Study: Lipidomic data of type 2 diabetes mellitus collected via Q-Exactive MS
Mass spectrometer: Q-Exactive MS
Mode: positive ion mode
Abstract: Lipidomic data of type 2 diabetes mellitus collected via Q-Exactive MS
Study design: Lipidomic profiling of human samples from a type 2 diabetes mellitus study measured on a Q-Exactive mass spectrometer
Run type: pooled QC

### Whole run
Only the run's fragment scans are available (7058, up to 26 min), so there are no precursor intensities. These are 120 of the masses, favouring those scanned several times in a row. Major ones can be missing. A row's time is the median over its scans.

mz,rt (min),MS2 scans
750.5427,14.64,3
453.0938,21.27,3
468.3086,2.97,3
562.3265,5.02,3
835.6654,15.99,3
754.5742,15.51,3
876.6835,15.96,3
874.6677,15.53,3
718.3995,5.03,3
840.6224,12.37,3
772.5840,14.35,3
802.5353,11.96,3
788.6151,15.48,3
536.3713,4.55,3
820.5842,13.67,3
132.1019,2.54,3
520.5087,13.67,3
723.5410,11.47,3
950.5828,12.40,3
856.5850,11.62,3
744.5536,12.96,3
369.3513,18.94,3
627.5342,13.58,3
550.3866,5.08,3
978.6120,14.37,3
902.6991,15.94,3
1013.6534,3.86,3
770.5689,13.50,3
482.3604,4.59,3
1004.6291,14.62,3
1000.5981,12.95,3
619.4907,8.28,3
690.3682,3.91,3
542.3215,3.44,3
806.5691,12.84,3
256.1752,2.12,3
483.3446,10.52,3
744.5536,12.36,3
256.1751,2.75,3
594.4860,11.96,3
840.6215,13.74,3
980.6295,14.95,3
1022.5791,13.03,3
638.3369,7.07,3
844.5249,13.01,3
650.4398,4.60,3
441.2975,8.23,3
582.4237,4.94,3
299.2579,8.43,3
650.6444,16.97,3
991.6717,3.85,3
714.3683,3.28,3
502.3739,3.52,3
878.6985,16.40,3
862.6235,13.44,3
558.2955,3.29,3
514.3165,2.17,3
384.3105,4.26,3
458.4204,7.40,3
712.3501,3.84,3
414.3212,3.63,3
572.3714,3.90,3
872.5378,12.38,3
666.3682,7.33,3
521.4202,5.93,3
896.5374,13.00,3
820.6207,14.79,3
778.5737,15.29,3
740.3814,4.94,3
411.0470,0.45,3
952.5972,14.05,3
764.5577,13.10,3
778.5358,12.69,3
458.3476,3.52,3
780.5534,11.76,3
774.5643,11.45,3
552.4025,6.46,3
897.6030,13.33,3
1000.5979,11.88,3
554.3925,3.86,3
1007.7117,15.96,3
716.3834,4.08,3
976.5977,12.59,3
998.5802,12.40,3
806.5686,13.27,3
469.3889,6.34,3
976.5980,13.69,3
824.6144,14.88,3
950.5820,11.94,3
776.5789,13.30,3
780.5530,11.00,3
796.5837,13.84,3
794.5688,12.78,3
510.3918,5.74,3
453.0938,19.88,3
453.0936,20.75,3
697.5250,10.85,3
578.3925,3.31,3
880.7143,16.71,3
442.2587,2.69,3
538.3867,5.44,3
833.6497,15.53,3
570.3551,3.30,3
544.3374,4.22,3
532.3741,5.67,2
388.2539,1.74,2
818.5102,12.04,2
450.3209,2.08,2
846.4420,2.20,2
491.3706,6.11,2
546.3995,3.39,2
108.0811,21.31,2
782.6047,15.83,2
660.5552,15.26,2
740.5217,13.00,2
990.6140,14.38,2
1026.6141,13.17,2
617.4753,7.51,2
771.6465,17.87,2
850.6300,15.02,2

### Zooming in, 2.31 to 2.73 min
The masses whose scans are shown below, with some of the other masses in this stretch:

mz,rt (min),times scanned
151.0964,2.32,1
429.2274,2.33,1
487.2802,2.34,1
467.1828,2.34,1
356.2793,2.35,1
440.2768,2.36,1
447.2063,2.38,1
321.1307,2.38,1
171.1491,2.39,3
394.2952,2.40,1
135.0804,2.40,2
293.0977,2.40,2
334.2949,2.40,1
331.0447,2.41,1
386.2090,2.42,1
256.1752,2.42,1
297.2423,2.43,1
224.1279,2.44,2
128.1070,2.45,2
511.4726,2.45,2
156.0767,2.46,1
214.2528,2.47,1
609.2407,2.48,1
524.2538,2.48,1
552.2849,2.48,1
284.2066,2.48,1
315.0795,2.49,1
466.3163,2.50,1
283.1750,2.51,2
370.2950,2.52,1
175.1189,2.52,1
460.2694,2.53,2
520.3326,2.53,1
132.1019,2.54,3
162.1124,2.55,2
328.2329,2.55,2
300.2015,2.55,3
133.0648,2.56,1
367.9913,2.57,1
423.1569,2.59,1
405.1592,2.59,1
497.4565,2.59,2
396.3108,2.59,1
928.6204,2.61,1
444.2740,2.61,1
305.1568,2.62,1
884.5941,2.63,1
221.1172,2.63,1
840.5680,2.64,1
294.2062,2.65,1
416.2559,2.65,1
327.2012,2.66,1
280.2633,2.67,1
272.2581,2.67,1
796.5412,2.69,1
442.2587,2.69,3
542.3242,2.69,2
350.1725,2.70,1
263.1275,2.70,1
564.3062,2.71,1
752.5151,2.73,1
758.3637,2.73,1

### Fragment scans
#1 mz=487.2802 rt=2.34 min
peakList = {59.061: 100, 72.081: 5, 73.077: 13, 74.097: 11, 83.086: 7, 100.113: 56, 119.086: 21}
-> Low-mass fragments fit 119.086 C9H11+, 100.113 C6H14N+, 83.086 C6H11+, 74.097 C4H12N+, 73.077 C3H9N2+, 72.081 C4H10N+. No confident formula. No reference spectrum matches.

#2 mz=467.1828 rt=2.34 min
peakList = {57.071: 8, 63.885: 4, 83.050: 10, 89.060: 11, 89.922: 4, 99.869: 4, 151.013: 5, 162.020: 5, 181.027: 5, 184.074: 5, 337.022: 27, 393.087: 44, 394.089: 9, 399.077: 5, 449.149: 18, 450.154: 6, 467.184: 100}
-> Low-mass fragments fit 89.060 C4H9O2+, 83.050 C5H7O+. Possible markers: 89.060 (polyethylene glycol unit). No confident formula. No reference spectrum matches.

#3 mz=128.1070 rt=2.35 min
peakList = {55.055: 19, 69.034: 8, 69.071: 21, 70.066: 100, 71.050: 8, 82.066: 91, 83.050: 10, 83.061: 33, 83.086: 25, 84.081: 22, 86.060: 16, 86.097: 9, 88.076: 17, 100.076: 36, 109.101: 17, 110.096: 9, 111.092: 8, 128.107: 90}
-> Ion formula probably C7H14NO+. This spectrum alone may not be enough to confirm it.
Peak formulas, by exact mass:
55.055 C4H7+ (loss of C3H7NO)
69.034 C4H5O+ (loss of C3H9N)
69.071 C5H9+ (loss of C2H5NO)
70.066 C4H8N+ (loss of C3H6O)
71.050 C4H7O+ (loss of C3H7N)
82.066 C5H8N+ (loss of C2H6O)
83.050 C5H7O+ (loss of C2H7N)
83.086 C6H11+ (loss of CH3NO)
84.081 C5H10N+ (loss of C2H4O)
86.060 C4H8NO+ (loss of C3H6)
86.097 C5H12N+ (loss of C2H2O)
88.076 C4H10NO+ (loss of C3H4)
100.076 C5H10NO+ (loss of C2H4)
110.096 C7H12N+ (loss of H2O)
128.107 precursor

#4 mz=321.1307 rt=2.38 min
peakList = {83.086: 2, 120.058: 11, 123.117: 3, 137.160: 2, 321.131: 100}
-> [M+K]+ of C12H26O7, probably Hexaethylene glycol, OCCOCCOCCOCCOCCOCCO. Another ion of the same compound would help confirm this.
Peak formulas, by exact mass:
83.086 C6H11+
120.058 C8H8O+•
123.117 C9H15+
321.131 precursor

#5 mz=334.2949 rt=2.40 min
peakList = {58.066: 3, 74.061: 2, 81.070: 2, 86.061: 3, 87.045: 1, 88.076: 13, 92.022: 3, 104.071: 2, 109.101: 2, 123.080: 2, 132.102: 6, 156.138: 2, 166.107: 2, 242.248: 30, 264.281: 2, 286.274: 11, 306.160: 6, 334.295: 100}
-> Composition C18H40NO4+; not identified further.
Peak formulas, by exact mass:
58.066 C3H8N+
74.061 C3H8NO+
81.070 C6H9+
86.061 C4H8NO+
87.045 C4H7O2+
88.076 C4H10NO+
104.071 C4H10NO2+
109.101 C8H13+
123.080 C8H11O+
132.102 C6H14NO2+
156.138 C9H18NO+
242.248 C15H32NO+ (loss of C3H8O3)
286.274 C17H36NO2+ (loss of CH4O2)
334.295 precursor

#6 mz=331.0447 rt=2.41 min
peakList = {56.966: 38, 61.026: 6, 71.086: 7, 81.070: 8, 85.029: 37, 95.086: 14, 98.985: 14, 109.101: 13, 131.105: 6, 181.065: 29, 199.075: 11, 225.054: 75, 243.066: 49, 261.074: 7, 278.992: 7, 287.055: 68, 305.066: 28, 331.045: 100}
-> Losses from the precursor: CO2 to 287.055. Low-mass fragments fit 109.101 C8H13+, 95.086 C7H11+, 85.029 C4H5O2+, 81.070 C6H9+. No confident formula. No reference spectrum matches.

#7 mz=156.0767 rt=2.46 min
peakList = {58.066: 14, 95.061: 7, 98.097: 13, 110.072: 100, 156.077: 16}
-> [M+H]+ of C6H9N3O2; probably histidine, NC(Cc1c[nH]cn1)C(=O)O or a near isomer. Likely class: Carboxylic acids and derivatives.
Structure candidates for C6H9N3O2 [M+H]+, most likely first:
histidine, NC(Cc1c[nH]cn1)C(=O)O (44%)
none of these (56%)
Peak formulas, by exact mass:
58.066 C3H8N+ (loss of C3H2N2O2)
95.061 C5H7N2+ (loss of CH3NO2)
110.072 C5H8N3+ (loss of CH2O2)
156.077 precursor

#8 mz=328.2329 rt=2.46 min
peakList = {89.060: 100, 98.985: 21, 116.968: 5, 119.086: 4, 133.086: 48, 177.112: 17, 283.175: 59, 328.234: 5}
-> [M+NH4]+ of C14H30O7; best candidate, uncertain: CCOCCOCCOCCOCCOCCOCCO.
Structure candidates for C14H30O7 [M+NH4]+, most likely first:
CCOCCOCCOCCOCCOCCOCCO (60%)
none of these (40%)
Peak formulas, by exact mass:
89.060 C4H9O2+
119.086 C9H11+
133.086 C6H13O3+
177.112 C8H17O4+
328.234 precursor

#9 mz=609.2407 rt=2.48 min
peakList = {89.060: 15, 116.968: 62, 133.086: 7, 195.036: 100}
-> Low-mass fragments fit 133.086 C6H13O3+, 89.060 C4H9O2+. Possible markers: 89.060 (polyethylene glycol unit). No confident formula. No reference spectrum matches.

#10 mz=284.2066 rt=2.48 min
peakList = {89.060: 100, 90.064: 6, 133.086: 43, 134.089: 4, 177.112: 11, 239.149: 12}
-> [M+NH4]+ of C12H26O6; best candidate, uncertain: 3,6,9,12,15-Pentaoxaheptadecan-1-ol, CCOCCOCCOCCOCCOCCO. Likely class: Organooxygen compounds.
Structure candidates for C12H26O6 [M+NH4]+, most likely first:
3,6,9,12,15-Pentaoxaheptadecan-1-ol, CCOCCOCCOCCOCCOCCO (54%)
none of these (46%)
Peak formulas, by exact mass:
89.060 C4H9O2+
133.086 C6H13O3+

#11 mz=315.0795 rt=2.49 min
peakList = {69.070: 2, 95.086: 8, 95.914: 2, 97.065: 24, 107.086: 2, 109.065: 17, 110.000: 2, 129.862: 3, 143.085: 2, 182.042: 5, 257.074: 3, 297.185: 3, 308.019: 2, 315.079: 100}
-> [M+Na]+ of C10H16N2O8, probably EDTA, O=C(O)CN(CCN(CC(=O)O)CC(=O)O)CC(=O)O. Another ion of the same compound would help confirm this.
Peak formulas, by exact mass:
69.070 C5H9+
95.086 C7H11+
97.065 C6H9O+
107.086 C8H11+
109.065 C7H9O+
315.079 precursor

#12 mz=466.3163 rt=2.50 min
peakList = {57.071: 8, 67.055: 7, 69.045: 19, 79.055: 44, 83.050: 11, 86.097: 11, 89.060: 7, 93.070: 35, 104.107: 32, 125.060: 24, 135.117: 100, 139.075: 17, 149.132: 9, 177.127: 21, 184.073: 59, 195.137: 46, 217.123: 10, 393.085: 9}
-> Low-mass fragments fit 135.117 C10H15+, 125.060 C7H9O2+, 104.107 C5H14NO+, 93.070 C7H9+, 89.060 C4H9O2+, 86.097 C5H12N+, 83.050 C5H7O+, 79.055 C6H7+, 69.045 C3H5N2+, 67.055 C5H7+. Possible markers: 104.107 (choline). No confident formula. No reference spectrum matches.

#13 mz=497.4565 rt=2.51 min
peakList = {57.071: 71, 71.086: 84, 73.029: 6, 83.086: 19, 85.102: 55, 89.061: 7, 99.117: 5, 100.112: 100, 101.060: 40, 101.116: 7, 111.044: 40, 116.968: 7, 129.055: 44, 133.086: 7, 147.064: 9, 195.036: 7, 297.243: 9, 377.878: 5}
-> Composition C31H61O4+; not identified further. Likely class: Fatty Acyls.
Peak formulas, by exact mass:
57.071 C4H9+
71.086 C5H11+
73.029 C3H5O2+
83.086 C6H11+
85.102 C6H13+
99.117 C7H15+
101.060 C5H9O2+
111.044 C6H7O2+
129.055 C6H9O3+
297.243 C18H33O3+

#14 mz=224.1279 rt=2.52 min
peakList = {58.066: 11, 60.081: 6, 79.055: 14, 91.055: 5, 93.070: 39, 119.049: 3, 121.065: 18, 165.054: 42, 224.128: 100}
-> Composition C12H18NO3+; not identified further.
Structure candidates for C12H18NO3 [M]+, most likely first:
tyrosine betaine, C[N+](C)(C)C(Cc1ccc(O)cc1)C(=O)O (10%)
C[N+](C)(C)CC(OC(=O)O)c1ccccc1 (in silico) (5%)
none of these (85%)
Peak formulas, by exact mass:
58.066 C3H8N+
60.081 C3H10N+
79.055 C6H7+
91.055 C7H7+
93.070 C7H9+
119.049 C8H7O+
121.065 C8H9O+
165.054 C9H9O3+ (loss of C3H9N)
224.128 precursor

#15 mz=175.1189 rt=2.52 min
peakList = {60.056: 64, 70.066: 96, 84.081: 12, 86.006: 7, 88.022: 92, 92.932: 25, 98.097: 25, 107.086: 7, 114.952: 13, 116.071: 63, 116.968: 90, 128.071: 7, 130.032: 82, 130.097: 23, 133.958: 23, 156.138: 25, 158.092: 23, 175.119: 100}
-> Tentatively Arginine, NC(N)=NCCCC(N)C(=O)O or a related isomer (C6H14N4O2, [M+H]+).

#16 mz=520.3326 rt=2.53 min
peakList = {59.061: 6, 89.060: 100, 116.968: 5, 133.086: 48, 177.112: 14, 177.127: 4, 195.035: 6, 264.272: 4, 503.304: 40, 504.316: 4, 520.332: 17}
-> [M+NH4]+ of C22H46O12, probably undecaethylene glycol, OCCOCCOCCOCCOCCOCCOCCOCCOCCOCCOCCO. A better scan would help confirm this.
Structure candidates for C22H46O12 [M+NH4]+, most likely first:
undecaethylene glycol, OCCOCCOCCOCCOCCOCCOCCOCCOCCOCCOCCO (79%)
none of these (21%)
Peak formulas, by exact mass:
89.060 C4H9O2+
133.086 C6H13O3+
177.127 C12H17O+
520.332 precursor

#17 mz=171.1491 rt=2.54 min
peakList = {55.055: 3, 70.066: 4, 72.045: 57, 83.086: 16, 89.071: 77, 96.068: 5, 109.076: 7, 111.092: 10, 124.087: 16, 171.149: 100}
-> Likely formula C9H18N2O ([M+H]+, ion C9H19N2O+).
Structure candidates for C9H18N2O [M+H]+, most likely first:
3-Cyclohexyl-1,1-dimethylurea, CN(C)C(=O)NC1CCCCC1 (28%)
none of these (72%)
Peak formulas, by exact mass:
55.055 C4H7+
70.066 C4H8N+
72.045 C3H6NO+ (loss of C6H13N)
83.086 C6H11+ (loss of C3H8N2O)
89.071 C3H9N2O+ (loss of C6H10)
109.076 C6H9N2+
111.092 C6H11N2+ (loss of C3H8O)
171.149 precursor

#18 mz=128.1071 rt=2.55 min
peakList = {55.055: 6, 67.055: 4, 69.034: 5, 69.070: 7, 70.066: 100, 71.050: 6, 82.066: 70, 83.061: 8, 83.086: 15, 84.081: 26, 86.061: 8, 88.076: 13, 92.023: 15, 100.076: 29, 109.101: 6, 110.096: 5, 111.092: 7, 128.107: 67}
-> Composition C7H14NO+; not identified further.
Peak formulas, by exact mass:
55.055 C4H7+ (loss of C3H7NO)
67.055 C5H7+ (loss of C2H7NO)
69.034 C4H5O+ (loss of C3H9N)
69.070 C5H9+ (loss of C2H5NO)
70.066 C4H8N+ (loss of C3H6O)
71.050 C4H7O+ (loss of C3H7N)
82.066 C5H8N+ (loss of C2H6O)
83.086 C6H11+ (loss of CH3NO)
84.081 C5H10N+ (loss of C2H4O)
86.061 C4H8NO+ (loss of C3H6)
88.076 C4H10NO+ (loss of C3H4)
100.076 C5H10NO+ (loss of C2H4)
110.096 C7H12N+ (loss of H2O)
128.107 precursor

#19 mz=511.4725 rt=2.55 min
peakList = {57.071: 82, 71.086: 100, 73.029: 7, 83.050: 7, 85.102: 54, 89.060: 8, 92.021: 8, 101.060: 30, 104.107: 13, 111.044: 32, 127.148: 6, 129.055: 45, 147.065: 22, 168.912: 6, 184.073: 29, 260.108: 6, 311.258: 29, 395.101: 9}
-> Composition C32H63O4+; not identified further. Likely class: Fatty Acyls.
Peak formulas, by exact mass:
57.071 C4H9+
71.086 C5H11+
73.029 C3H5O2+
83.050 C5H7O+
85.102 C6H13+
101.060 C5H9O2+
111.044 C6H7O2+
127.148 C9H19+
129.055 C6H9O3+
147.065 C6H11O4+

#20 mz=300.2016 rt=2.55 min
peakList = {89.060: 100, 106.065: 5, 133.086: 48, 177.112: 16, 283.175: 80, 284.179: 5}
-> C12H26O7, seen as [M+NH4]+; assigned to Hexaethylene glycol, OCCOCCOCCOCCOCCOCCO.
Structure candidates for C12H26O7 [M+NH4]+, most likely first:
Hexaethylene glycol, OCCOCCOCCOCCOCCOCCO (94%)
none of these (6%)
Peak formulas, by exact mass:
89.060 C4H9O2+
133.086 C6H13O3+

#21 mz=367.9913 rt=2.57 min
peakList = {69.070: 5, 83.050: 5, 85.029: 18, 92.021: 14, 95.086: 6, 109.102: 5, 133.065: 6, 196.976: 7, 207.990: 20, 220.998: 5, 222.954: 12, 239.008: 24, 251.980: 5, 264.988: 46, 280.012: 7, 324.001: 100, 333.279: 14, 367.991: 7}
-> Likely iron adduct ion: FeC9H14NO11+.

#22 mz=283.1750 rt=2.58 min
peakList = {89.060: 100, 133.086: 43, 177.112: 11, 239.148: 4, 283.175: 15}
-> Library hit: Hexaethylene glycol; C12H26O7; [M+H]+; OCCOCCOCCOCCOCCOCCO.
Peak formulas, by exact mass:
89.060 C4H9O2+
133.086 C6H13O3+
177.112 C8H17O4+
283.175 precursor

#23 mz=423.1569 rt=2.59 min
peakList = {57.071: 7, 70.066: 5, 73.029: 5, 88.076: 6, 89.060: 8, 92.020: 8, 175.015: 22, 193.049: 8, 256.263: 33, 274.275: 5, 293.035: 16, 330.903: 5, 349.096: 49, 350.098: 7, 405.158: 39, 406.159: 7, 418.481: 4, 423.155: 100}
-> Low-mass fragments fit 89.060 C4H9O2+, 88.076 C4H10NO+, 73.029 C3H5O2+, 70.066 C4H8N+. Possible markers: 89.060 (polyethylene glycol unit). No confident formula. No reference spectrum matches.

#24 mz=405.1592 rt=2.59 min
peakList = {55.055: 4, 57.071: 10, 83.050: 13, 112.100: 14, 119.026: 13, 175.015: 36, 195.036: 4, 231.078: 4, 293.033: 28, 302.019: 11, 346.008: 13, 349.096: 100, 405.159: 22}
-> Low-mass fragments fit 83.050 C5H7O+, 57.071 C4H9+. No confident formula. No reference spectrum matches.

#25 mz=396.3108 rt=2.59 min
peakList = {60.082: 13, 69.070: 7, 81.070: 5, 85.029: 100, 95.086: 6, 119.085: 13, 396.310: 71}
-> Composition C23H42NO4+; not identified further. Likely class: Fatty Acyls.
Peak formulas, by exact mass:
60.082 C3H10N+
69.070 C5H9+
81.070 C6H9+
85.029 C4H5O2+
95.086 C7H11+
119.085 C9H11+
396.310 precursor

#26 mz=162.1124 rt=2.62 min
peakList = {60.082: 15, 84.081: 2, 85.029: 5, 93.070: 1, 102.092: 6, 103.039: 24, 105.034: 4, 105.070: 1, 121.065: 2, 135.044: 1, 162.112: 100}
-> Composition C7H16NO3+; not identified further.
Peak formulas, by exact mass:
60.082 C3H10N+
84.081 C5H10N+ (loss of C2H6O3)
85.029 C4H5O2+
102.092 C5H12NO+ (loss of C2H4O2)
103.039 C4H7O3+ (loss of C3H9N)
162.112 precursor

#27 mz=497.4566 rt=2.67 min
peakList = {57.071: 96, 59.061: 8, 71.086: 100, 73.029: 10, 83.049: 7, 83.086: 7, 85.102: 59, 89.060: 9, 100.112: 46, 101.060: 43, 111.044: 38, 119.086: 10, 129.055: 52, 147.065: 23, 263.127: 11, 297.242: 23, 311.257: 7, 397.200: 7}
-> Composition C31H61O4+; not identified further.
Peak formulas, by exact mass:
57.071 C4H9+
71.086 C5H11+
73.029 C3H5O2+
83.049 C5H7O+
83.086 C6H11+
85.102 C6H13+
101.060 C5H9O2+
111.044 C6H7O2+
119.086 C9H11+
129.055 C6H9O3+

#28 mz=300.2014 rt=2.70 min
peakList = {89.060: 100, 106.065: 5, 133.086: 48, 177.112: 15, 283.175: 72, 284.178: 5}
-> C12H26O7, seen as [M+NH4]+; assigned to Hexaethylene glycol, OCCOCCOCCOCCOCCOCCO.
Structure candidates for C12H26O7 [M+NH4]+, most likely first:
Hexaethylene glycol, OCCOCCOCCOCCOCCOCCO (94%)
none of these (6%)
Peak formulas, by exact mass:
89.060 C4H9O2+
133.086 C6H13O3+

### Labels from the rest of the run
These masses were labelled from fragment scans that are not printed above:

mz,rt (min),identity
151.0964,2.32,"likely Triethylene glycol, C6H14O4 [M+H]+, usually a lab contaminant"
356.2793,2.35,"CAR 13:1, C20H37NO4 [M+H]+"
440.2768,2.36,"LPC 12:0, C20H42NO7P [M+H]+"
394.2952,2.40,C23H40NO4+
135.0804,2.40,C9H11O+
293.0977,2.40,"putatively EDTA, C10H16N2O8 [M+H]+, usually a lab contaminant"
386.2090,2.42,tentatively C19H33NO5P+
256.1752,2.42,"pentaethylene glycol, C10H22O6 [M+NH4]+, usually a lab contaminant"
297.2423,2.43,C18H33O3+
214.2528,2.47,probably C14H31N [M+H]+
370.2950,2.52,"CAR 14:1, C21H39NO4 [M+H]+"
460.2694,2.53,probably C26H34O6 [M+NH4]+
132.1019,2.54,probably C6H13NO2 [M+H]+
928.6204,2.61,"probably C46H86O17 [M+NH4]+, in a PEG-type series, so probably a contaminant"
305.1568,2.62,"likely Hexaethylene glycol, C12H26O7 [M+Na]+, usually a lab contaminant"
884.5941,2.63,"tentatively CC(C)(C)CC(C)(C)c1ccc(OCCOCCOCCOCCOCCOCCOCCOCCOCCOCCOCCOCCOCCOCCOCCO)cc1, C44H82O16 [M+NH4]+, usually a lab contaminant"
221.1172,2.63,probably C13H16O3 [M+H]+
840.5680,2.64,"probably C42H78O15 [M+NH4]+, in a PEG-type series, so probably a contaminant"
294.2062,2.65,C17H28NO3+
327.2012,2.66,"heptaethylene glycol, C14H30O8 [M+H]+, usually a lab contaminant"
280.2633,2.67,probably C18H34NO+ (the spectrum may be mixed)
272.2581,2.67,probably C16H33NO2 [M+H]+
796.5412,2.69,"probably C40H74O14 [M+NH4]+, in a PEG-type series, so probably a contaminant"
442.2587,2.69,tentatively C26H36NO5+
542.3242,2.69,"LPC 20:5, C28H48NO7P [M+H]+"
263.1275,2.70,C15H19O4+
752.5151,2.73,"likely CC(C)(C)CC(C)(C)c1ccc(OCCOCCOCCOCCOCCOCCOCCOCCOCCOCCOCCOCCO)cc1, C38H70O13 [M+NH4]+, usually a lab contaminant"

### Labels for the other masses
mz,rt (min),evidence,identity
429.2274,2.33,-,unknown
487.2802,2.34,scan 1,unknown
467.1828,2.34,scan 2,unknown
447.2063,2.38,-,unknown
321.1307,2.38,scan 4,"likely Hexaethylene glycol, C12H26O7 [M+K]+, usually a lab contaminant"
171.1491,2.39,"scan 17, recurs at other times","probably C9H18N2O [M+H]+ (perhaps background, or a peak's tail)"
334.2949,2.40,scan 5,C18H40NO4+
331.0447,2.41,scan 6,unknown
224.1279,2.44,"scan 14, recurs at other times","C12H18NO3+ (perhaps background, or a peak's tail)"
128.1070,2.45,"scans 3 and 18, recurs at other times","tentatively C7H14NO+ (perhaps background, or a peak's tail)"
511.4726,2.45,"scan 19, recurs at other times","C32H63O4+ (perhaps background, or a peak's tail)"
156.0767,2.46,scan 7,"likely histidine or an isomer, C6H9N3O2 [M+H]+"
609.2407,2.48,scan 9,unknown
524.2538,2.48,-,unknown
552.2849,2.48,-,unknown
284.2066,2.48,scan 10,"tentatively 3,6,9,12,15-Pentaoxaheptadecan-1-ol, C12H26O6 [M+NH4]+, usually a lab contaminant"
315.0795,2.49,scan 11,"likely EDTA, C10H16N2O8 [M+Na]+, usually a lab contaminant"
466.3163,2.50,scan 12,unknown
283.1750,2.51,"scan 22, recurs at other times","putatively Hexaethylene glycol, C12H26O7 [M+H]+, usually a lab contaminant (perhaps background, or a peak's tail)"
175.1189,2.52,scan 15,"tentatively Arginine or an isomer, C6H14N4O2 [M+H]+"
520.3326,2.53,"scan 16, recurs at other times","likely undecaethylene glycol, C22H46O12 [M+NH4]+, usually a lab contaminant (perhaps background, or a peak's tail)"
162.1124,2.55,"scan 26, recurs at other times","C7H16NO3+ (perhaps background, or a peak's tail)"
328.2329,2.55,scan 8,"tentatively CCOCCOCCOCCOCCOCCOCCO, C14H30O7 [M+NH4]+, usually a lab contaminant"
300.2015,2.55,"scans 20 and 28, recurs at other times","Hexaethylene glycol, C12H26O7 [M+NH4]+, usually a lab contaminant (perhaps background, or a peak's tail)"
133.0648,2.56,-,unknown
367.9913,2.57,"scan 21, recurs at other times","probably an iron adduct ion (perhaps background, or a peak's tail)"
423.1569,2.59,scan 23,unknown
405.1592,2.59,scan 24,unknown
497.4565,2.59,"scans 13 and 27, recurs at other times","C31H61O4+ (perhaps background, or a peak's tail)"
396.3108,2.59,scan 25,C23H42NO4+
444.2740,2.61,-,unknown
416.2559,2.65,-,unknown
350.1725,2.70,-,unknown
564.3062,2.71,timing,probably [M+Na]+ of the molecule that gives 542.3242 (LPC 20:5)
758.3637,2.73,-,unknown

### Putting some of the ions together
- At 2.69 min, 2 masses probably come from one molecule, LPC 20:5 (C28H48NO7P): 542.3242 [M+H]+ and 564.3062 [M+Na]+.